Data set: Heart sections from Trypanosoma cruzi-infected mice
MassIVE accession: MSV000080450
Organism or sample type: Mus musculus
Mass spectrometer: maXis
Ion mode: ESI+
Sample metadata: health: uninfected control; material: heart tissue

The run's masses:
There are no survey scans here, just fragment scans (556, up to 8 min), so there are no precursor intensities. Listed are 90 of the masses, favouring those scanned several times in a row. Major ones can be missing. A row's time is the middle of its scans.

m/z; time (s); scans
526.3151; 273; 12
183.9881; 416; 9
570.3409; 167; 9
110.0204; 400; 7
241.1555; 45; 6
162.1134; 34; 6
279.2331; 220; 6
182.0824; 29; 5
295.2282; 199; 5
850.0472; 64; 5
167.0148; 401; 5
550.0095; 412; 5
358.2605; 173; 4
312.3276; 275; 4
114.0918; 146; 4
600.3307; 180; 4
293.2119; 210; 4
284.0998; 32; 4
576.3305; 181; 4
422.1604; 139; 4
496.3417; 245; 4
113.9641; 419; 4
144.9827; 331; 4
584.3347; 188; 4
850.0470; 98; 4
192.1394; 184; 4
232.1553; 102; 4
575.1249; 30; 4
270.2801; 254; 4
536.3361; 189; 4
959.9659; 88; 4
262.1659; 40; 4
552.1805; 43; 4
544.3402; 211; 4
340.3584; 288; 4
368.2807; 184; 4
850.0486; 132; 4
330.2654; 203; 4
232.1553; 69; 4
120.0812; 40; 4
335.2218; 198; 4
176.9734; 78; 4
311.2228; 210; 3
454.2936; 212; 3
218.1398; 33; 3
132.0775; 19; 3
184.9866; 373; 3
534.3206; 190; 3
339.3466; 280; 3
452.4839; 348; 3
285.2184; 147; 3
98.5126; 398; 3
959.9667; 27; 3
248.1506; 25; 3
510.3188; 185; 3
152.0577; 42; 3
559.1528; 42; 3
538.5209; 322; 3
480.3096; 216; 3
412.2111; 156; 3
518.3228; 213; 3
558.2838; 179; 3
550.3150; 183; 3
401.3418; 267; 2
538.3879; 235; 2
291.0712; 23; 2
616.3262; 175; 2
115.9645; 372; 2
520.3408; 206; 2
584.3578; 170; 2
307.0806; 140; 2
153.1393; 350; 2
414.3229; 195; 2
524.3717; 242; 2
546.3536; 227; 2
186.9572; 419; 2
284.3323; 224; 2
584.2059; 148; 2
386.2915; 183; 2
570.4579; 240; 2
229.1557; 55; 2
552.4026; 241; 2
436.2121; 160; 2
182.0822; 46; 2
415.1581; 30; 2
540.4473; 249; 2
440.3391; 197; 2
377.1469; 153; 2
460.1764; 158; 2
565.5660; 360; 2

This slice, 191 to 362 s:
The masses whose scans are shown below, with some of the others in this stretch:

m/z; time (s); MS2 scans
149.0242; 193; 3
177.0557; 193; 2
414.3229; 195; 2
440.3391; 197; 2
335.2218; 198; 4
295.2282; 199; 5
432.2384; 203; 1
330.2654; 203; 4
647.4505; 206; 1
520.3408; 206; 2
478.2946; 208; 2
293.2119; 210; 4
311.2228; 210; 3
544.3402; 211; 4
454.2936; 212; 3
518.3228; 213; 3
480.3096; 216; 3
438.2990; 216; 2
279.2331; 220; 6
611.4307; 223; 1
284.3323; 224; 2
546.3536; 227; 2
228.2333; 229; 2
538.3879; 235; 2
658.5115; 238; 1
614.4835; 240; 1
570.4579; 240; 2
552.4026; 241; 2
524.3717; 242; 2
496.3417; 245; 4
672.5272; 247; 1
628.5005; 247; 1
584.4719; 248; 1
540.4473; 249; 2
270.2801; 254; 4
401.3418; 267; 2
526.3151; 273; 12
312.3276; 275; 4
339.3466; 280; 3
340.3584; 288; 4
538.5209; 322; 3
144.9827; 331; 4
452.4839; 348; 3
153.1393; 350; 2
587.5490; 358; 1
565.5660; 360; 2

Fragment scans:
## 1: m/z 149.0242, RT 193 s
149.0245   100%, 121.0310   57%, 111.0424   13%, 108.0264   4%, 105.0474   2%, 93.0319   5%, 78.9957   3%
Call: The ion is C8H5O3+. A better scan would help confirm this.

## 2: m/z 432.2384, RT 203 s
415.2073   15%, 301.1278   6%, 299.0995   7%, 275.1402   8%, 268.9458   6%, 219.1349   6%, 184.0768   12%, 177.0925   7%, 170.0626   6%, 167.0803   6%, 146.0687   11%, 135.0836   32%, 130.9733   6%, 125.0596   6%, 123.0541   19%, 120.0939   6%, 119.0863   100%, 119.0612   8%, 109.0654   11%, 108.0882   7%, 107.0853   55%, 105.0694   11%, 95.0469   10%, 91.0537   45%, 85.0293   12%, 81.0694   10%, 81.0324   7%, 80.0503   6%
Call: Tentative composition C24H34NO6+.
Peak formulas, by exact mass:
  80.0503 C5H6N+
  81.0324 C5H5O+
  81.0694 C6H9+
  85.0293 C4H5O2+
  91.0537 C7H7+
  105.0694 C8H9+
  107.0853 C8H11+
  109.0654 C7H9O+
  119.0863 C9H11+
  177.0925 C11H13O2+
  184.0768 C12H10NO+
  415.2073 C24H31O6+

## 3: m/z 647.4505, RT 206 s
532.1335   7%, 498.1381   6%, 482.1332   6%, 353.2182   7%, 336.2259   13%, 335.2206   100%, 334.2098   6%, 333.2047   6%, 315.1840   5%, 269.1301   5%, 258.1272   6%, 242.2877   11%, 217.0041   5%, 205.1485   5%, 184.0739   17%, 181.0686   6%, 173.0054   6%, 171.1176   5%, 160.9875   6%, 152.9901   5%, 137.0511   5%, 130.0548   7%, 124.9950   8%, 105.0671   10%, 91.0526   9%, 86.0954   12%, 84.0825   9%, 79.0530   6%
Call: Fragments with one fitting formula: 86.0954 C5H12N+, 84.0825 C5H10N+. Formula: undetermined. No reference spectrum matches.

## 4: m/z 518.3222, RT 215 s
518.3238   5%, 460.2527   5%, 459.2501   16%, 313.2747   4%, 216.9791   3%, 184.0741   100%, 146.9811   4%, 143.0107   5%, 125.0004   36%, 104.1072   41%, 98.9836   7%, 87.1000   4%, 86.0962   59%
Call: The ion is C24H50NNaO7P+. Likely class: Glycerophospholipids. A better scan would help confirm this.
Peak formulas, by exact mass:
  86.0962 C5H12N+
  104.1072 C5H14NO+
  313.2747 C19H37O3+
  459.2501 C21H41NaO7P+
  518.3238 C24H50NNaO7P+ precursor

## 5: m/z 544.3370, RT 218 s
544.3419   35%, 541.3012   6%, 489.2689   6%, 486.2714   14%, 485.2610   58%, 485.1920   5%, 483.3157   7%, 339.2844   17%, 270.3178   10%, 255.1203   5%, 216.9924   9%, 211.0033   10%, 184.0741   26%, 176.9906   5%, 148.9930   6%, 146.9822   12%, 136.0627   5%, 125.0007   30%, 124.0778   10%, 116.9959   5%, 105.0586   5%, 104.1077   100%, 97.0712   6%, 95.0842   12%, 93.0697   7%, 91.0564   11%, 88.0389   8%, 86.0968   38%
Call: C26H52NNaO7P+; most likely C26H52NO7P as [M+Na]+. No structure assigned. Likely class: Glycerophospholipids.
Peak formulas, by exact mass:
  86.0968 C5H12N+
  88.0389 C3H6NO2+
  93.0697 C7H9+
  104.1077 C5H14NO+
  146.9822 C2H5NaO4P+
  270.3178 C18H40N+
  485.2610 C23H43NaO7P+
  544.3419 C26H52NNaO7P+ precursor

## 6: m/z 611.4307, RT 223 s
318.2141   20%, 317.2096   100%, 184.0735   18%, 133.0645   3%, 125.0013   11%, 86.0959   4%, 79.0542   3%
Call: Tentative composition C36H60NaO6+.

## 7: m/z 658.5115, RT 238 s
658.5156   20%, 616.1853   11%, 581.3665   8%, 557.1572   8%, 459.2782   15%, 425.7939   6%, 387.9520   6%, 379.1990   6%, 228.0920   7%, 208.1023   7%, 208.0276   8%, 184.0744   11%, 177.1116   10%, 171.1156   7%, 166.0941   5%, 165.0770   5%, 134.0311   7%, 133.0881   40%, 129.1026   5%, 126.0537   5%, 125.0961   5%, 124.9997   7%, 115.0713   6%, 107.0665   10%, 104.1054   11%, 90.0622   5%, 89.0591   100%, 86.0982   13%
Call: Fragments with one fitting formula: 104.1054 C5H14NO+, 89.0591 C4H9O2+, 86.0982 C5H12N+. Often a marker: 89.0591 (polyethylene glycol unit); isomers are possible. Formula: undetermined. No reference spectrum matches.

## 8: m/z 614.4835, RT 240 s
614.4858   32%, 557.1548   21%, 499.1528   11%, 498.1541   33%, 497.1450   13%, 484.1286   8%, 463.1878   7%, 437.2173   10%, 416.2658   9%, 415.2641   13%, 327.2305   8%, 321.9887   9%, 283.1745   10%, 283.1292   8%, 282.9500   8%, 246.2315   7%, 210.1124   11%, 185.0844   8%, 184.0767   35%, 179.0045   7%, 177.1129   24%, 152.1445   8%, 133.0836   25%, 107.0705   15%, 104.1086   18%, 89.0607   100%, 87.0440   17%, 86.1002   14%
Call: Fragments with one fitting formula: 152.1445 C10H18N+, 104.1086 C5H14NO+, 89.0607 C4H9O2+, 87.0440 C4H7O2+. Often a marker: 104.1086 (choline), 89.0607 (polyethylene glycol unit); isomers are possible. Formula: undetermined. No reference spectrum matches.

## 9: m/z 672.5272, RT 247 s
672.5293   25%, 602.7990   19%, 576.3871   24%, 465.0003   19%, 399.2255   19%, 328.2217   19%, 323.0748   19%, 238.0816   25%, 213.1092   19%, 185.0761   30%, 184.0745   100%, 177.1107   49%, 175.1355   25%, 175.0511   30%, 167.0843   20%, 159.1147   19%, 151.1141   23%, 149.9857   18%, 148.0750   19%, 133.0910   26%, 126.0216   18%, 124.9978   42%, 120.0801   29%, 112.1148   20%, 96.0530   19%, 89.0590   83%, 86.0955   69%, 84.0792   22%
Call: Fragments with one fitting formula: 89.0590 C4H9O2+, 86.0955 C5H12N+, 84.0792 C5H10N+. Often a marker: 89.0590 (polyethylene glycol unit), 84.0792 (lysine or pipecolate immonium); isomers are possible. Formula: undetermined. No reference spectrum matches.

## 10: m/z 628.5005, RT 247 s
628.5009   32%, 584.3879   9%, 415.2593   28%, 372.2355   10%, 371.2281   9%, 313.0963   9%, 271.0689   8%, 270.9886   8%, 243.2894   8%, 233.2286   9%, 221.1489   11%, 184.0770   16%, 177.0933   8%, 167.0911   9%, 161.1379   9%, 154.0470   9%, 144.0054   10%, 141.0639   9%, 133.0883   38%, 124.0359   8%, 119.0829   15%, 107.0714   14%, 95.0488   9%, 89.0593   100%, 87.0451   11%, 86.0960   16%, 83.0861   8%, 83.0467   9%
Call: Fragments with one fitting formula: 89.0593 C4H9O2+, 87.0451 C4H7O2+, 86.0960 C5H12N+, 83.0861 C6H11+. Often a marker: 89.0593 (polyethylene glycol unit), 86.0960 (leucine or isoleucine immonium); isomers are possible. Formula: undetermined. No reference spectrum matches.

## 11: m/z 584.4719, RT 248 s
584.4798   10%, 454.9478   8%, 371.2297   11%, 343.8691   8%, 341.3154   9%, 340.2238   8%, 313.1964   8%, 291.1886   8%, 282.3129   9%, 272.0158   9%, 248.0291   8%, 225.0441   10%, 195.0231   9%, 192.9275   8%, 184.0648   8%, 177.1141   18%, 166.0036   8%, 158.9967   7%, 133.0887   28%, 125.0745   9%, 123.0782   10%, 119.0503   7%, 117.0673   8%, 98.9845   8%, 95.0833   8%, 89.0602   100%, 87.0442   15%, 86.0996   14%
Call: Tentative composition C30H66NO9+. A better scan would help confirm this.
Peak formulas, by exact mass:
  87.0442 C4H7O2+
  89.0602 C4H9O2+
  119.0503 C8H7O+
  177.1141 C8H17O4+
  282.3129 C19H40N+
  371.2297 C16H35O9+
  584.4798 C30H66NO9+ precursor

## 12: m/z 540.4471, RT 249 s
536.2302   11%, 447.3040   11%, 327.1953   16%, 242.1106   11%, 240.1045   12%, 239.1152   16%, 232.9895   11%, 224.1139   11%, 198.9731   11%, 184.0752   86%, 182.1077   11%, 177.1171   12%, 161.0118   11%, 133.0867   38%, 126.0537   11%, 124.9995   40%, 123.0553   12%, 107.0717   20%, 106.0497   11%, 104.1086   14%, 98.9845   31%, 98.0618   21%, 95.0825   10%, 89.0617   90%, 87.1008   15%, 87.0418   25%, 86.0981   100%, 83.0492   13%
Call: Fragments with one fitting formula: 106.0497 C3H8NO3+, 104.1086 C5H14NO+, 98.0618 C5H8NO+, 89.0617 C4H9O2+, 86.0981 C5H12N+. Often a marker: 89.0617 (polyethylene glycol unit); isomers are possible. Formula: undetermined. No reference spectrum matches.

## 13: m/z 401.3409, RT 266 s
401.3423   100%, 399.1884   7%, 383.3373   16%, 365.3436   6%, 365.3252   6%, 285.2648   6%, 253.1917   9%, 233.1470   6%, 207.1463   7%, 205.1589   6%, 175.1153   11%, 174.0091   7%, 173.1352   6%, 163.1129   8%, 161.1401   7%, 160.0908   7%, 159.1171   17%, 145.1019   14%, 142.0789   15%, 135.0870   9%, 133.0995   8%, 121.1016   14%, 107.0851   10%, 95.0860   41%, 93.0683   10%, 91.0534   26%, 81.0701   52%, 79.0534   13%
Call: Tentative composition C27H45O2+. Likely class: Steroids and steroid derivatives.
Peak formulas, by exact mass:
  79.0534 C6H7+
  81.0701 C6H9+
  91.0534 C7H7+
  93.0683 C7H9+
  95.0860 C7H11+
  107.0851 C8H11+
  121.1016 C9H13+
  133.0995 C10H13+
  145.1019 C11H13+
  159.1171 C12H15+
  163.1129 C11H15O+
  205.1589 C14H21O+
  401.3423 C27H45O2+ precursor
Candidates for C27H44O2 [M+H]+, with the chance of each:
  0.35 alfacalcidol, C=C1C(=CC=C2CCCC3(C)C2CCC3C(C)CCCC(C)C)CC(O)CC1O
  0.05 cholesta-5,7-dien-3beta,25-diol, CC(CCCC(C)(C)O)C1CCC2C3=CC=C4CC(O)CCC4(C)C3CCC21C
  0.05 27alpha-Hydroxy-8-dehydrocholesterol, CC(CO)CCCC(C)C1CCC2C3=C(CCC21C)C1(C)CCC(O)CC1=CC3
  0.55 other

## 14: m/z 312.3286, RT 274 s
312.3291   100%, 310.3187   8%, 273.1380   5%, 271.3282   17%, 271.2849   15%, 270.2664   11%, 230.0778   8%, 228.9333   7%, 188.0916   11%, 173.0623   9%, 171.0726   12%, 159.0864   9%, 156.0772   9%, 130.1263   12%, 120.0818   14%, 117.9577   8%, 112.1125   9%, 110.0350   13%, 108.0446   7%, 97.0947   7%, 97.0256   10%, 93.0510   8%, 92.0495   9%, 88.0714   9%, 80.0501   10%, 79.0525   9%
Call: Tentative composition C20H42NO+. A better scan would help confirm this.

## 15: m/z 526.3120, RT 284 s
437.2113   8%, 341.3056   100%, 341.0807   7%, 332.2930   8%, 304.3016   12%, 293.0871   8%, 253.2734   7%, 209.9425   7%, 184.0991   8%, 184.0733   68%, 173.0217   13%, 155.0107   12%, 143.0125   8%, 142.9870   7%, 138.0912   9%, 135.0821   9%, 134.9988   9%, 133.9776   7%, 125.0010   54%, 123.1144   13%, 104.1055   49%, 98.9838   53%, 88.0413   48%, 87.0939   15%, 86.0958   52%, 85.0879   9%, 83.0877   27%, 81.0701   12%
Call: Likely the lipid LPS 18:0 (C24H48NO9P, [M+H]+).
Peak formulas, by exact mass:
  81.0701 C6H9+
  86.0958 C5H12N+
  88.0413 C3H6NO2+
  98.9838 H4O4P+
  104.1055 C5H14NO+
  125.0010 C2H6O4P+
  135.0821 C9H11O+
  138.0912 C8H12NO+
  155.0107 C3H8O5P+
  184.0733 C5H15NO4P+
  184.0991 C9H14NO3+
  304.3016 C21H38N+
  332.2930 C22H38NO+
  341.3056 C21H41O3+

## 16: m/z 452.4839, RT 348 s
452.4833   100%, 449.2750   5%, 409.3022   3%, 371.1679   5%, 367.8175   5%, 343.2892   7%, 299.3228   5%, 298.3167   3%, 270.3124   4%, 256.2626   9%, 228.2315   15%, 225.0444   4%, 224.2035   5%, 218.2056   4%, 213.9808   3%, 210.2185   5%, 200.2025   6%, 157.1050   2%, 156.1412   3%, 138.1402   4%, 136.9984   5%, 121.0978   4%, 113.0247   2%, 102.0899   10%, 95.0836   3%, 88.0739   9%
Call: Tentative composition C30H62NO+.

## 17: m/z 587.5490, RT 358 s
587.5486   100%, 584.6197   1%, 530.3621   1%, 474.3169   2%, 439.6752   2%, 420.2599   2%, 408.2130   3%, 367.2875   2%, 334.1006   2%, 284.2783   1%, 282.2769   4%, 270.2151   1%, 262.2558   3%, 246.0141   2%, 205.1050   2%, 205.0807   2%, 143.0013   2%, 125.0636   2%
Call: The ion is C36H72N2NaO2+. Another ion of the same compound would help confirm this.

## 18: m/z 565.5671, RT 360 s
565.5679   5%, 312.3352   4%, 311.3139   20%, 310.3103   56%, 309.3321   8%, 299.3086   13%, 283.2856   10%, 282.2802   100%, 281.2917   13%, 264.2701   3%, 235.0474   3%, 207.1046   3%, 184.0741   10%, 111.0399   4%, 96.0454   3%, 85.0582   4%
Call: Likely N-[2-(hexadecanoylamino)ethyl]octadecanamide, CCCCCCCCCCCCCCCCCC(=O)NCCNC(=O)CCCCCCCCCCCCCCC or a close isomer (C36H72N2O2, [M+H]+).
Peak formulas, by exact mass:
  282.2802 C18H36NO+
  299.3086 C18H39N2O+
  310.3103 C20H40NO+
  565.5679 C36H73N2O2+ precursor

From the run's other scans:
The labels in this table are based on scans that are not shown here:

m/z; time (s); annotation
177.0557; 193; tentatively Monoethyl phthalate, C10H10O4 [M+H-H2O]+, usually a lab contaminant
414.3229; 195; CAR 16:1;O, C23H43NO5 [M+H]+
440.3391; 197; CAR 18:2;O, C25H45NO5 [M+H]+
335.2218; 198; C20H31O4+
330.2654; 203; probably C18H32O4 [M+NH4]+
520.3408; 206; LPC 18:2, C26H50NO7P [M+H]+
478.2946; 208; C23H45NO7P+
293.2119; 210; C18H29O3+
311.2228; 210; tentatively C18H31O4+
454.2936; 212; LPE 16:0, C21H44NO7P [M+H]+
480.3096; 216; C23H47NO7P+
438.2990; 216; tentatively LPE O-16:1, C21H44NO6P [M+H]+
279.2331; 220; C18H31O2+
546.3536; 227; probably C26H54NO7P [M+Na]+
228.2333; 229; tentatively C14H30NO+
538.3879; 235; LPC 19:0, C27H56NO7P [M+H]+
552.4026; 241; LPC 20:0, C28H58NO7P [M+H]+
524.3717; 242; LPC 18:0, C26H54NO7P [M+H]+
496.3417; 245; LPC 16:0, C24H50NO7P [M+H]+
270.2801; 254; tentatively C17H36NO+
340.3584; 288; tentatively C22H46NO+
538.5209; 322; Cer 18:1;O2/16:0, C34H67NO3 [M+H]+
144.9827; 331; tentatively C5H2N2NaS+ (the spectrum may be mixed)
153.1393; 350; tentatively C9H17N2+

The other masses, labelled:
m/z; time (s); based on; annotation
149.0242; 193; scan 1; probably C8H5O3+
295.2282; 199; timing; probably [M+H-H2O]+ of the molecule that gives 330.2654 (C18H32O4)
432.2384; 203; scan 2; tentatively C24H34NO6+
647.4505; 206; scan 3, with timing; probably [2M+Na]+ of the molecule that gives 330.2654 (C18H32O4)
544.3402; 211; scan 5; probably C26H52NO7P [M+Na]+
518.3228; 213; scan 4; probably C24H50NNaO7P+
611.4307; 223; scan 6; tentatively C36H60NaO6+
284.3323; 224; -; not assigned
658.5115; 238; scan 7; not assigned
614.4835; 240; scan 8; not assigned
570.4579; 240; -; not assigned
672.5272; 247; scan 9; not assigned
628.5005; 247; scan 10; not assigned
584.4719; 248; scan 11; tentatively C30H66NO9+
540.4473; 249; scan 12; not assigned
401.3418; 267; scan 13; tentatively C27H45O2+
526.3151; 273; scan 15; likely LPS 18:0, C24H48NO9P [M+H]+
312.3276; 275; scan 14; tentatively C20H42NO+
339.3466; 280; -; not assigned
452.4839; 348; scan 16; tentatively C30H62NO+
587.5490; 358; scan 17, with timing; probably [M+Na]+ of the molecule that gives 565.5660 (likely N-[2-(hexadecanoylamino)ethyl]octadecanamide or an isomer), usually a lab contaminant
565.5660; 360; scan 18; likely N-[2-(hexadecanoylamino)ethyl]octadecanamide or an isomer, C36H72N2O2 [M+H]+, usually a lab contaminant

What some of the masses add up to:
- At 203 s, 3 masses probably come from one molecule, C18H32O4: 330.2654 [M+NH4]+, 295.2282 [M+H-H2O]+ and 647.4505 [2M+Na]+.
- At 360 s, 2 masses probably come from one molecule, likely N-[2-(hexadecanoylamino)ethyl]octadecanamide or an isomer (C36H72N2O2), usually a lab contaminant: 565.5660 [M+H]+ and 587.5490 [M+Na]+.